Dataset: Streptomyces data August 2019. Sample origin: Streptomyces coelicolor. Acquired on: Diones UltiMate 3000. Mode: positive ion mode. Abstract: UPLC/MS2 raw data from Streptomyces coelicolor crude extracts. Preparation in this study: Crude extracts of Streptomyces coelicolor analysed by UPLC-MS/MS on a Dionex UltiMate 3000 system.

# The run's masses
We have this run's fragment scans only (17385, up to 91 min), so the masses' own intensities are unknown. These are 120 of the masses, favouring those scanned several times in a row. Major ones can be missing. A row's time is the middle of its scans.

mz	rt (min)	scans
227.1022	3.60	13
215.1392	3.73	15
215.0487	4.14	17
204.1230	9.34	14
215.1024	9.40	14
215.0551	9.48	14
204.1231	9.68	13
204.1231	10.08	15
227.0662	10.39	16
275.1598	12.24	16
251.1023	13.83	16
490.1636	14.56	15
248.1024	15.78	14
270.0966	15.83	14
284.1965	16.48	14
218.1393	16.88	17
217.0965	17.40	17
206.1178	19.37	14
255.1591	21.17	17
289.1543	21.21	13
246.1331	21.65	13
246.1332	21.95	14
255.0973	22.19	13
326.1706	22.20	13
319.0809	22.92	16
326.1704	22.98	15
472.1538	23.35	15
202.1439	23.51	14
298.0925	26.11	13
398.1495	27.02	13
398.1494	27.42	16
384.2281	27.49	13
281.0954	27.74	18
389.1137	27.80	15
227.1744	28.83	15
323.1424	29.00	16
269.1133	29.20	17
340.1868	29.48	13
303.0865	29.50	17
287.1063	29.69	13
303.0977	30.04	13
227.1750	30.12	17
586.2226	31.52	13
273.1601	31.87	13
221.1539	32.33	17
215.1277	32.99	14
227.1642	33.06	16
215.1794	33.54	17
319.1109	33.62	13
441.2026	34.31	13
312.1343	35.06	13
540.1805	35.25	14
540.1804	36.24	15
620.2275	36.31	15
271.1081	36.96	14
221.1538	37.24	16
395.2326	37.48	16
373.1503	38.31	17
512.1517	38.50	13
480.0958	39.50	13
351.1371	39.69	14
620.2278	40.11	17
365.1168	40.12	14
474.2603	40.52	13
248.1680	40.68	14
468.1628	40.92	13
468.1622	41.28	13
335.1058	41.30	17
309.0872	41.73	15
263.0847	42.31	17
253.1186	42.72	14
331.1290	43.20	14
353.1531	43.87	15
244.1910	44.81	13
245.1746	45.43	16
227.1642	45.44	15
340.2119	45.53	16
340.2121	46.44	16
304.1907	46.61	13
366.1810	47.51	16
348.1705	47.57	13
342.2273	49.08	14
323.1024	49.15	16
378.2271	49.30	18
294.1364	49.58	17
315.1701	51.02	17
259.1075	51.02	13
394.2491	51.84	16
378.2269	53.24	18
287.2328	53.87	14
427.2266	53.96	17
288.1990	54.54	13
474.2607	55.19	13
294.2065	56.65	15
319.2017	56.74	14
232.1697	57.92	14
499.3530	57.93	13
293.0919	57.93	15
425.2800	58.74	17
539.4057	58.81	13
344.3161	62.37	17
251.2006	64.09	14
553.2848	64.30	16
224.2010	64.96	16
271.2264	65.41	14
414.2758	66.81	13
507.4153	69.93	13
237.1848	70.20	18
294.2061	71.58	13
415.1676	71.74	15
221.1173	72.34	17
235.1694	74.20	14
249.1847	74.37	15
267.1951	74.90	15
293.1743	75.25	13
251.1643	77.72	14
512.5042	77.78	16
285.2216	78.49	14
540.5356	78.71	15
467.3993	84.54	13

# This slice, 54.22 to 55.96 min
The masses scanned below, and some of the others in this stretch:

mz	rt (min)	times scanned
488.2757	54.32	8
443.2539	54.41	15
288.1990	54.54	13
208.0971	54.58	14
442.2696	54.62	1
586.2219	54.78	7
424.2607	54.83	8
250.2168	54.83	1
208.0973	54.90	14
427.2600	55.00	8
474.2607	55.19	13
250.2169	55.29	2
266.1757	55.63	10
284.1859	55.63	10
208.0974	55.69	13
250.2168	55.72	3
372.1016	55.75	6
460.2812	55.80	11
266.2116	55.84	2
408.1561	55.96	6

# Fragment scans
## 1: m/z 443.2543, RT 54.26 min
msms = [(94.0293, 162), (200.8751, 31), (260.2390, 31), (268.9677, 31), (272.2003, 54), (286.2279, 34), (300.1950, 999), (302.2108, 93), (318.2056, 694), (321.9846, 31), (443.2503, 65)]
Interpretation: Composition C25H35N2O5+; not identified further.
Peaks:
- 443.2503: C25H35N2O5+ (precursor)
- 318.2056: C19H28NO3+
- 302.2108: C19H28NO2+
- 300.1950: C19H26NO2+
- 272.2003: C18H26NO+
- 94.0293: C5H4NO+

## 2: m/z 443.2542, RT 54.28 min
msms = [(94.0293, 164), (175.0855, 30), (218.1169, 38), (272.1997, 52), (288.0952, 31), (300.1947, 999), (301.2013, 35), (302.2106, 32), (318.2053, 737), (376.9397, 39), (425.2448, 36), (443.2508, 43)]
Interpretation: Composition C25H35N2O5+; not identified further.
Peaks:
- 443.2508: C25H35N2O5+ (precursor)
- 318.2053: C19H28NO3+
- 300.1947: C19H26NO2+
- 272.1997: C18H26NO+
- 94.0293: C5H4NO+

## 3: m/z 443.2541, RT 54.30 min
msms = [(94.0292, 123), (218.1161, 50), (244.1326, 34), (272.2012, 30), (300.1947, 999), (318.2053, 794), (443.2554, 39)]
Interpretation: Composition C25H35N2O5+; not identified further.
Peaks:
- 443.2554: C25H35N2O5+ (precursor)
- 318.2053: C19H28NO3+
- 300.1947: C19H26NO2+
- 218.1161: C13H16NO2+
- 94.0292: C5H4NO+

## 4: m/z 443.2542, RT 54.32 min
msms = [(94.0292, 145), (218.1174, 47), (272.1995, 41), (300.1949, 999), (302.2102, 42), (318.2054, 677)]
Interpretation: Composition C25H35N2O5+; not identified further.
Peaks:
- 318.2054: C19H28NO3+
- 302.2102: C19H28NO2+
- 300.1949: C19H26NO2+
- 272.1995: C18H26NO+
- 218.1174: C13H16NO2+
- 94.0292: C5H4NO+

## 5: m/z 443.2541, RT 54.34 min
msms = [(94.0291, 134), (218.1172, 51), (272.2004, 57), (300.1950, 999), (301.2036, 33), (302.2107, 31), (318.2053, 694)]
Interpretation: Composition C25H35N2O5+; not identified further.
Peaks:
- 318.2053: C19H28NO3+
- 300.1950: C19H26NO2+
- 272.2004: C18H26NO+
- 218.1172: C13H16NO2+
- 94.0291: C5H4NO+

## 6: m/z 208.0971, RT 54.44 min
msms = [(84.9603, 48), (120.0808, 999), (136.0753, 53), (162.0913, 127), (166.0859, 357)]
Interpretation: Tentatively N-acetylphenylalanine, CC(=O)NC(Cc1ccccc1)C(=O)O (C11H13NO3, [M+H]+). Class: Carboxylic acids and derivatives.
Peaks:
- 166.0859: C9H12NO2+
- 162.0913: C10H12NO+
- 136.0753: C8H10NO+
- 120.0808: C8H10N+
Chance of each structure for C11H13NO3 [M+H]+:
- 0.61 N-acetylphenylalanine, CC(=O)NC(Cc1ccccc1)C(=O)O
- 0.39 not listed

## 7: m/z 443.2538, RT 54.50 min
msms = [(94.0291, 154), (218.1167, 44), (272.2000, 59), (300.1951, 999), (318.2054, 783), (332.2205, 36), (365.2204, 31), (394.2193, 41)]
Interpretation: Composition C25H35N2O5+; not identified further.
Peaks:
- 318.2054: C19H28NO3+
- 300.1951: C19H26NO2+
- 272.2000: C18H26NO+
- 218.1167: C13H16NO2+
- 94.0291: C5H4NO+

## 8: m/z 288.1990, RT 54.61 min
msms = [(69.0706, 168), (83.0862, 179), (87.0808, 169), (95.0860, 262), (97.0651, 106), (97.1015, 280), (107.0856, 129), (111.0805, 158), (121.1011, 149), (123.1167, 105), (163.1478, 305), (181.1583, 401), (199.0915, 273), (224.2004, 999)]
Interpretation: Likely formula C15H29NO2S ([M+H]+, ion C15H30NO2S+).
Peaks:
- 224.2004: C14H26NO+
- 181.1583: C12H21O+
- 163.1478: C12H19+
- 123.1167: C9H15+
- 121.1011: C9H13+
- 111.0805: C7H11O+
- 107.0856: C8H11+
- 97.1015: C7H13+
- 97.0651: C6H9O+
- 95.0860: C7H11+
- 87.0808: C5H11O+
- 83.0862: C6H11+
- 69.0706: C5H9+

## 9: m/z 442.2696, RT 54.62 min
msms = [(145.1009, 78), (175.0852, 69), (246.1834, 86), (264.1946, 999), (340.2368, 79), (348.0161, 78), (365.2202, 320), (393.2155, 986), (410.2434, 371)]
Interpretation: Likely formula C25H35N3O4 ([M+H]+, ion C25H36N3O4+).
Peaks:
- 410.2434: C24H32N3O3+
- 393.2155: C24H29N2O3+
- 365.2202: C23H29N2O2+
- 340.2368: C21H30N3O+
- 264.1946: C16H26NO2+
- 246.1834: C16H24NO+
- 175.0852: C10H11N2O+
- 145.1009: C11H13+

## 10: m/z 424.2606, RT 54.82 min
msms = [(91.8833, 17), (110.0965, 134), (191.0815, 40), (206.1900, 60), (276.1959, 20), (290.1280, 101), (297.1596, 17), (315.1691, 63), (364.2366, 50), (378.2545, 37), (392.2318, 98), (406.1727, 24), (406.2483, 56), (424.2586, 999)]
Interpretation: Tentative composition C25H34N3O3+.
Peaks:
- 424.2586: C25H34N3O3+ (precursor)
- 406.2483: C25H32N3O2+
- 392.2318: C24H30N3O2+
- 378.2545: C24H32N3O+
- 364.2366: C23H30N3O+
- 315.1691: C18H23N2O3+
- 297.1596: C18H21N2O2+
- 276.1959: C17H26NO2+
- 206.1900: C14H24N+
- 191.0815: C10H11N2O2+
- 110.0965: C7H12N+

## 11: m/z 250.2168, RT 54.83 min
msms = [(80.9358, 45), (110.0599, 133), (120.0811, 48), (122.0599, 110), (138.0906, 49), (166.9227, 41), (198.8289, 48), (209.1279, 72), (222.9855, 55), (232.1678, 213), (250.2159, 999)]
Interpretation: Tentative composition C16H28NO+. The call may need more than this one scan.

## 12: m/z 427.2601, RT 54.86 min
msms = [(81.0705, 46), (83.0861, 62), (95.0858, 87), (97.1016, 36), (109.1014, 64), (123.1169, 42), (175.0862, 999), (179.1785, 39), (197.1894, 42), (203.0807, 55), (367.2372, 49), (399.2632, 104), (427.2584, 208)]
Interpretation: Composition C25H35N2O4+; not identified further. A better scan would help confirm this.
Peaks:
- 427.2584: C25H35N2O4+ (precursor)
- 399.2632: C24H35N2O3+
- 367.2372: C23H31N2O2+
- 203.0807: C11H11N2O2+
- 197.1894: C13H25O+
- 175.0862: C10H11N2O+
- 123.1169: C9H15+
- 109.1014: C8H13+
- 95.0858: C7H11+
- 83.0861: C6H11+
- 81.0705: C6H9+
Chance of each structure for C25H34N2O4 [M+H]+:
- 0.11 CCCCCCCCCCCC1=C(O)C(=O)C=C(Nc2ccc(NC(C)=O)cc2)C1=O
- 0.89 not listed

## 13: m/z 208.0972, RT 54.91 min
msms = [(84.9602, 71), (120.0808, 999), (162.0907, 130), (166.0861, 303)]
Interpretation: Tentatively N-acetylphenylalanine, CC(=O)NC(Cc1ccccc1)C(=O)O (C11H13NO3, [M+H]+). Class: Carboxylic acids and derivatives.
Peaks:
- 166.0861: C9H12NO2+
- 162.0907: C10H12NO+
- 120.0808: C8H10N+
Chance of each structure for C11H13NO3 [M+H]+:
- 0.61 N-acetylphenylalanine, CC(=O)NC(Cc1ccccc1)C(=O)O
- 0.39 not listed

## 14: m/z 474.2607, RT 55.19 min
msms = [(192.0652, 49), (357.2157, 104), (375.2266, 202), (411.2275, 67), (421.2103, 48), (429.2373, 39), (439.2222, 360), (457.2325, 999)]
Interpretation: Tentative composition C25H36N3O6+.
Peaks:
- 457.2325: C25H33N2O6+
- 439.2222: C25H31N2O5+
- 421.2103: C25H29N2O4+
- 411.2275: C24H31N2O4+
- 375.2266: C21H31N2O4+
- 357.2157: C21H29N2O3+
- 192.0652: C10H10NO3+

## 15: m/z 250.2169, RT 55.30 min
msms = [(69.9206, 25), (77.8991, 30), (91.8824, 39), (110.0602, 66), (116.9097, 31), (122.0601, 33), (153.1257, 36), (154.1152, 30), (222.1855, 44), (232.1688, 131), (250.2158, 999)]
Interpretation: Tentative composition C16H28NO+. The call may need more than this one scan.

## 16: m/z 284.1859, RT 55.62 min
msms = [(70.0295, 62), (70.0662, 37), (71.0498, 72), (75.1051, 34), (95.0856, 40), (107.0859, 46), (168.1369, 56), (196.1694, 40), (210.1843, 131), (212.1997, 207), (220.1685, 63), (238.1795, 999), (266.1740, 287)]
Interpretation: Composition C15H26NO4+; not identified further.
Peaks:
- 266.1740: C15H24NO3+
- 238.1795: C14H24NO2+
- 220.1685: C14H22NO+
- 212.1997: C13H26NO+
- 210.1843: C13H24NO+
- 168.1369: C10H18NO+
- 107.0859: C8H11+
- 71.0498: C4H7O+
- 70.0295: C3H4NO+

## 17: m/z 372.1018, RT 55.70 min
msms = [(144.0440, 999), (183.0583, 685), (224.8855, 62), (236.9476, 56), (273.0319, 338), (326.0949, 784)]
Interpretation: Likely formula C18H17N3O4S ([M+H]+, ion C18H18N3O4S+). Class: Indoles and derivatives.
Peaks:
- 326.0949: C17H16N3O2S+
- 273.0319: C13H9N2O3S+
- 183.0583: C8H11N2OS+
- 144.0440: C9H6NO+
Chance of each structure for C18H17N3O4S [M+H]+:
- 0.23 CC(C)C(NC(=O)c1csc(C(=O)c2c[nH]c3ccccc23)n1)C(=O)O (in silico)
- 0.77 not listed

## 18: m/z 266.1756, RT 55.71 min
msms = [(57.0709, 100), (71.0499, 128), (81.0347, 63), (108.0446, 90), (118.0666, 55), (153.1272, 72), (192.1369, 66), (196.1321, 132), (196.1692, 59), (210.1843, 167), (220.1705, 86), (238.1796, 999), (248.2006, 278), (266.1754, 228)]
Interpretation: Composition C15H24NO3+; not identified further.
Peaks:
- 266.1754: C15H24NO3+ (precursor)
- 238.1796: C14H24NO2+
- 220.1705: C14H22NO+
- 210.1843: C13H24NO+
- 196.1692: C12H22NO+
- 196.1321: C11H18NO2+
- 192.1369: C12H18NO+
- 153.1272: C10H17O+
- 108.0446: C6H6NO+
- 81.0347: C5H5O+
- 71.0499: C4H7O+
- 57.0709: C4H9+

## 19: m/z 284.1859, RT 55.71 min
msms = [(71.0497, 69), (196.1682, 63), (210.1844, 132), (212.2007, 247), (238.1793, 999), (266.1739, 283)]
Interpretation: Composition C15H26NO4+; not identified further.
Peaks:
- 266.1739: C15H24NO3+
- 238.1793: C14H24NO2+
- 212.2007: C13H26NO+
- 210.1844: C13H24NO+
- 196.1682: C12H22NO+
- 71.0497: C4H7O+

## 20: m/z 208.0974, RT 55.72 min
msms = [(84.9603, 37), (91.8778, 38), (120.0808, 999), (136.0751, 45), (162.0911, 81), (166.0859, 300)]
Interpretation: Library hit: N-acetylphenylalanine; C11H13NO3; [M+H]+; CC(=O)NC(Cc1ccccc1)C(=O)O. Regioisomers cannot be ruled out by MS2. (Organic acids and derivatives / Carboxylic acids and derivatives).
Peaks:
- 166.0859: C9H12NO2+
- 162.0911: C10H12NO+
- 120.0808: C8H10N+ phenylalanine immonium

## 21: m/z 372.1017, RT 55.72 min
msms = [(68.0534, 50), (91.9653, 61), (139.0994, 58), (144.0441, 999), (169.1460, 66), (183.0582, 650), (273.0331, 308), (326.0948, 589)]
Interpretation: Likely formula C18H17N3O4S ([M+H]+, ion C18H18N3O4S+). Class: Indoles and derivatives.
Peaks:
- 326.0948: C17H16N3O2S+
- 273.0331: C13H9N2O3S+
- 183.0582: C8H11N2OS+
- 144.0441: C9H6NO+
Chance of each structure for C18H17N3O4S [M+H]+:
- 0.23 CC(C)C(NC(=O)c1csc(C(=O)c2c[nH]c3ccccc23)n1)C(=O)O (in silico)
- 0.77 not listed

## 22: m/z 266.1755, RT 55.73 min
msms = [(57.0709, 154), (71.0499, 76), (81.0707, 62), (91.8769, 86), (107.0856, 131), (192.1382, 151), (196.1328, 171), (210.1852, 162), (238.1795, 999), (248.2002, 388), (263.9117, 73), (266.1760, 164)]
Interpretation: Composition C15H24NO3+; not identified further.
Peaks:
- 266.1760: C15H24NO3+ (precursor)
- 238.1795: C14H24NO2+
- 210.1852: C13H24NO+
- 196.1328: C11H18NO2+
- 192.1382: C12H18NO+
- 107.0856: C8H11+
- 81.0707: C6H9+
- 71.0499: C4H7O+
- 57.0709: C4H9+

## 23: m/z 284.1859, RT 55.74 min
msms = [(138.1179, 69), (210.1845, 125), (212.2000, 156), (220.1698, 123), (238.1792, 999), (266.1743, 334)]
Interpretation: Composition C15H26NO4+; not identified further.
Peaks:
- 266.1743: C15H24NO3+
- 238.1792: C14H24NO2+
- 220.1698: C14H22NO+
- 212.2000: C13H26NO+
- 210.1845: C13H24NO+

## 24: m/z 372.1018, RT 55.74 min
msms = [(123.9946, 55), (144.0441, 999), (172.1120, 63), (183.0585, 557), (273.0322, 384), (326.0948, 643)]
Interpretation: Likely formula C18H17N3O4S ([M+H]+, ion C18H18N3O4S+). Class: Indoles and derivatives.
Peaks:
- 326.0948: C17H16N3O2S+
- 273.0322: C13H9N2O3S+
- 183.0585: C8H11N2OS+
- 172.1120: C12H14N+
- 144.0441: C9H6NO+
Chance of each structure for C18H17N3O4S [M+H]+:
- 0.23 CC(C)C(NC(=O)c1csc(C(=O)c2c[nH]c3ccccc23)n1)C(=O)O (in silico)
- 0.77 not listed

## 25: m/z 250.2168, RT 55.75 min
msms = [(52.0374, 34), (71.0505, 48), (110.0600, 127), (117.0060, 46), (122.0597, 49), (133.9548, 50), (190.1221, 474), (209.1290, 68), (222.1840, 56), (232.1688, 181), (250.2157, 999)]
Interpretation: Tentative composition C16H28NO+. A better scan would help confirm this.

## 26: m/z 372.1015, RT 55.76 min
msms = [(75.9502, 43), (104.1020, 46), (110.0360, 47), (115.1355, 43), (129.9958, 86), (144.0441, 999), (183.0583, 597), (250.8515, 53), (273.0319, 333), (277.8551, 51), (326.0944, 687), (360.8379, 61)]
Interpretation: Likely formula C18H17N3O4S ([M+H]+, ion C18H18N3O4S+). Class: Indoles and derivatives.
Peaks:
- 326.0944: C17H16N3O2S+
- 273.0319: C13H9N2O3S+
- 183.0583: C8H11N2OS+
- 144.0441: C9H6NO+
- 129.9958: C4H4NO2S+
Chance of each structure for C18H17N3O4S [M+H]+:
- 0.23 CC(C)C(NC(=O)c1csc(C(=O)c2c[nH]c3ccccc23)n1)C(=O)O (in silico)
- 0.77 not listed

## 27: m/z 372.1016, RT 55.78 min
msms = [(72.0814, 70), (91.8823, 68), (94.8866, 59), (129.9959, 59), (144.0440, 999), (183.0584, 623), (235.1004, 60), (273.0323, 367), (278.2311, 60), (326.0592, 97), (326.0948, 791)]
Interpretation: Likely formula C18H17N3O4S ([M+H]+, ion C18H18N3O4S+). Class: Indoles and derivatives.
Peaks:
- 326.0948: C17H16N3O2S+
- 326.0592: C16H12N3O3S+
- 273.0323: C13H9N2O3S+
- 183.0584: C8H11N2OS+
- 144.0440: C9H6NO+
- 129.9959: C4H4NO2S+
- 72.0814: C4H10N+
Chance of each structure for C18H17N3O4S [M+H]+:
- 0.23 CC(C)C(NC(=O)c1csc(C(=O)c2c[nH]c3ccccc23)n1)C(=O)O (in silico)
- 0.77 not listed

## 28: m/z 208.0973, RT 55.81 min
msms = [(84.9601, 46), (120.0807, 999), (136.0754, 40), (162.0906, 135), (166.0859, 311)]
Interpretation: C11H13NO3, seen as [M+H]+. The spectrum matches N-acetylphenylalanine, CC(=O)NC(Cc1ccccc1)C(=O)O (MSI level 2).
Peaks:
- 166.0859: C9H12NO2+
- 162.0906: C10H12NO+
- 120.0807: C8H10N+ phenylalanine immonium

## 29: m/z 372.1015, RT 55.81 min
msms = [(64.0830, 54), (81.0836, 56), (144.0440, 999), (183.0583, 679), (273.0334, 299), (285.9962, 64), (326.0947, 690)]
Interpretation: Likely formula C18H17N3O4S ([M+H]+, ion C18H18N3O4S+). Class: Indoles and derivatives.
Peaks:
- 326.0947: C17H16N3O2S+
- 273.0334: C13H9N2O3S+
- 183.0583: C8H11N2OS+
- 144.0440: C9H6NO+
Chance of each structure for C18H17N3O4S [M+H]+:
- 0.23 CC(C)C(NC(=O)c1csc(C(=O)c2c[nH]c3ccccc23)n1)C(=O)O (in silico)
- 0.77 not listed

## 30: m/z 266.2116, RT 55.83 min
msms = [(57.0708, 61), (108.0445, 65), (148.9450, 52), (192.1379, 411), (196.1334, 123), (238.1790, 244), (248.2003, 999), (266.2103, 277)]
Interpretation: Likely formula C16H27NO2 ([M+H]+, ion C16H28NO2+).
Peaks:
- 266.2103: C16H28NO2+ (precursor)
- 248.2003: C16H26NO+
- 238.1790: C14H24NO2+
- 196.1334: C11H18NO2+
- 192.1379: C12H18NO+
- 108.0445: C6H6NO+
- 57.0708: C4H9+

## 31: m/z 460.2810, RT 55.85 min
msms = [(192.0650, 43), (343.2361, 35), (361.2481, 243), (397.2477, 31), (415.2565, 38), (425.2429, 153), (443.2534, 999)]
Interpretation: Tentative composition C25H38N3O5+. This ion alone may not settle the call.
Peaks:
- 443.2534: C25H35N2O5+
- 425.2429: C25H33N2O4+
- 361.2481: C21H33N2O3+
- 192.0650: C10H10NO3+

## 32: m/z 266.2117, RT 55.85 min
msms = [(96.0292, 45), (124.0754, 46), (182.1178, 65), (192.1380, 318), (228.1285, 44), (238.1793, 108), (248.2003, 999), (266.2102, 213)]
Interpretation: Likely formula C16H27NO2 ([M+H]+, ion C16H28NO2+).
Peaks:
- 266.2102: C16H28NO2+ (precursor)
- 248.2003: C16H26NO+
- 238.1793: C14H24NO2+
- 192.1380: C12H18NO+
- 182.1178: C10H16NO2+
- 124.0754: C7H10NO+

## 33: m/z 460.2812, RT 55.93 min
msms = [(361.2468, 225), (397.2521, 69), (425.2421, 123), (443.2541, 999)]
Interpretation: Tentative composition C25H38N3O5+. This ion alone may not settle the call.
Peaks:
- 443.2541: C25H35N2O5+
- 425.2421: C25H33N2O4+
- 361.2468: C21H33N2O3+

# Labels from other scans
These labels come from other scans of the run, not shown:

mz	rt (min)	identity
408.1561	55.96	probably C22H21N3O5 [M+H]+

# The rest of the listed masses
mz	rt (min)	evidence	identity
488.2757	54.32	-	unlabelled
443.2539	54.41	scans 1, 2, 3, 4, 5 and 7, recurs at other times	C25H35N2O5+ (perhaps background, or a peak's tail)
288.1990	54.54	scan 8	probably C15H29NO2S [M+H]+
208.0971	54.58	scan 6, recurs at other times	tentatively N-acetylphenylalanine, C11H13NO3 [M+H]+ (perhaps background, or a peak's tail)
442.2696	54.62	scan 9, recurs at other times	probably C25H35N3O4 [M+H]+ (perhaps background, or a peak's tail)
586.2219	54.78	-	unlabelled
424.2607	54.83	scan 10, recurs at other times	tentatively C25H34N3O3+ (perhaps background, or a peak's tail)
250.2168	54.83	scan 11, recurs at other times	tentatively C16H28NO+ (perhaps background, or a peak's tail)
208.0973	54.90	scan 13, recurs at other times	tentatively N-acetylphenylalanine, C11H13NO3 [M+H]+ (perhaps background, or a peak's tail)
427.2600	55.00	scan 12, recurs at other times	probably C25H35N2O4+ (perhaps background, or a peak's tail)
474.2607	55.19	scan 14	tentatively C25H36N3O6+
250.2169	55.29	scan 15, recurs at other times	tentatively C16H28NO+ (perhaps background, or a peak's tail)
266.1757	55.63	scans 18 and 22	C15H24NO3+
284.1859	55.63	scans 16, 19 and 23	C15H26NO4+
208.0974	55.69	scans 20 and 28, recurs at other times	putatively N-acetylphenylalanine, C11H13NO3 [M+H]+ (perhaps background, or a peak's tail)
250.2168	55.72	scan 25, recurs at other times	tentatively C16H28NO+ (perhaps background, or a peak's tail)
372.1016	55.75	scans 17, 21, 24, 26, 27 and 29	probably C18H17N3O4S [M+H]+
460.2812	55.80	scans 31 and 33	tentatively C25H38N3O5+
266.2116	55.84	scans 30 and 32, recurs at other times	probably C16H27NO2 [M+H]+ (perhaps background, or a peak's tail)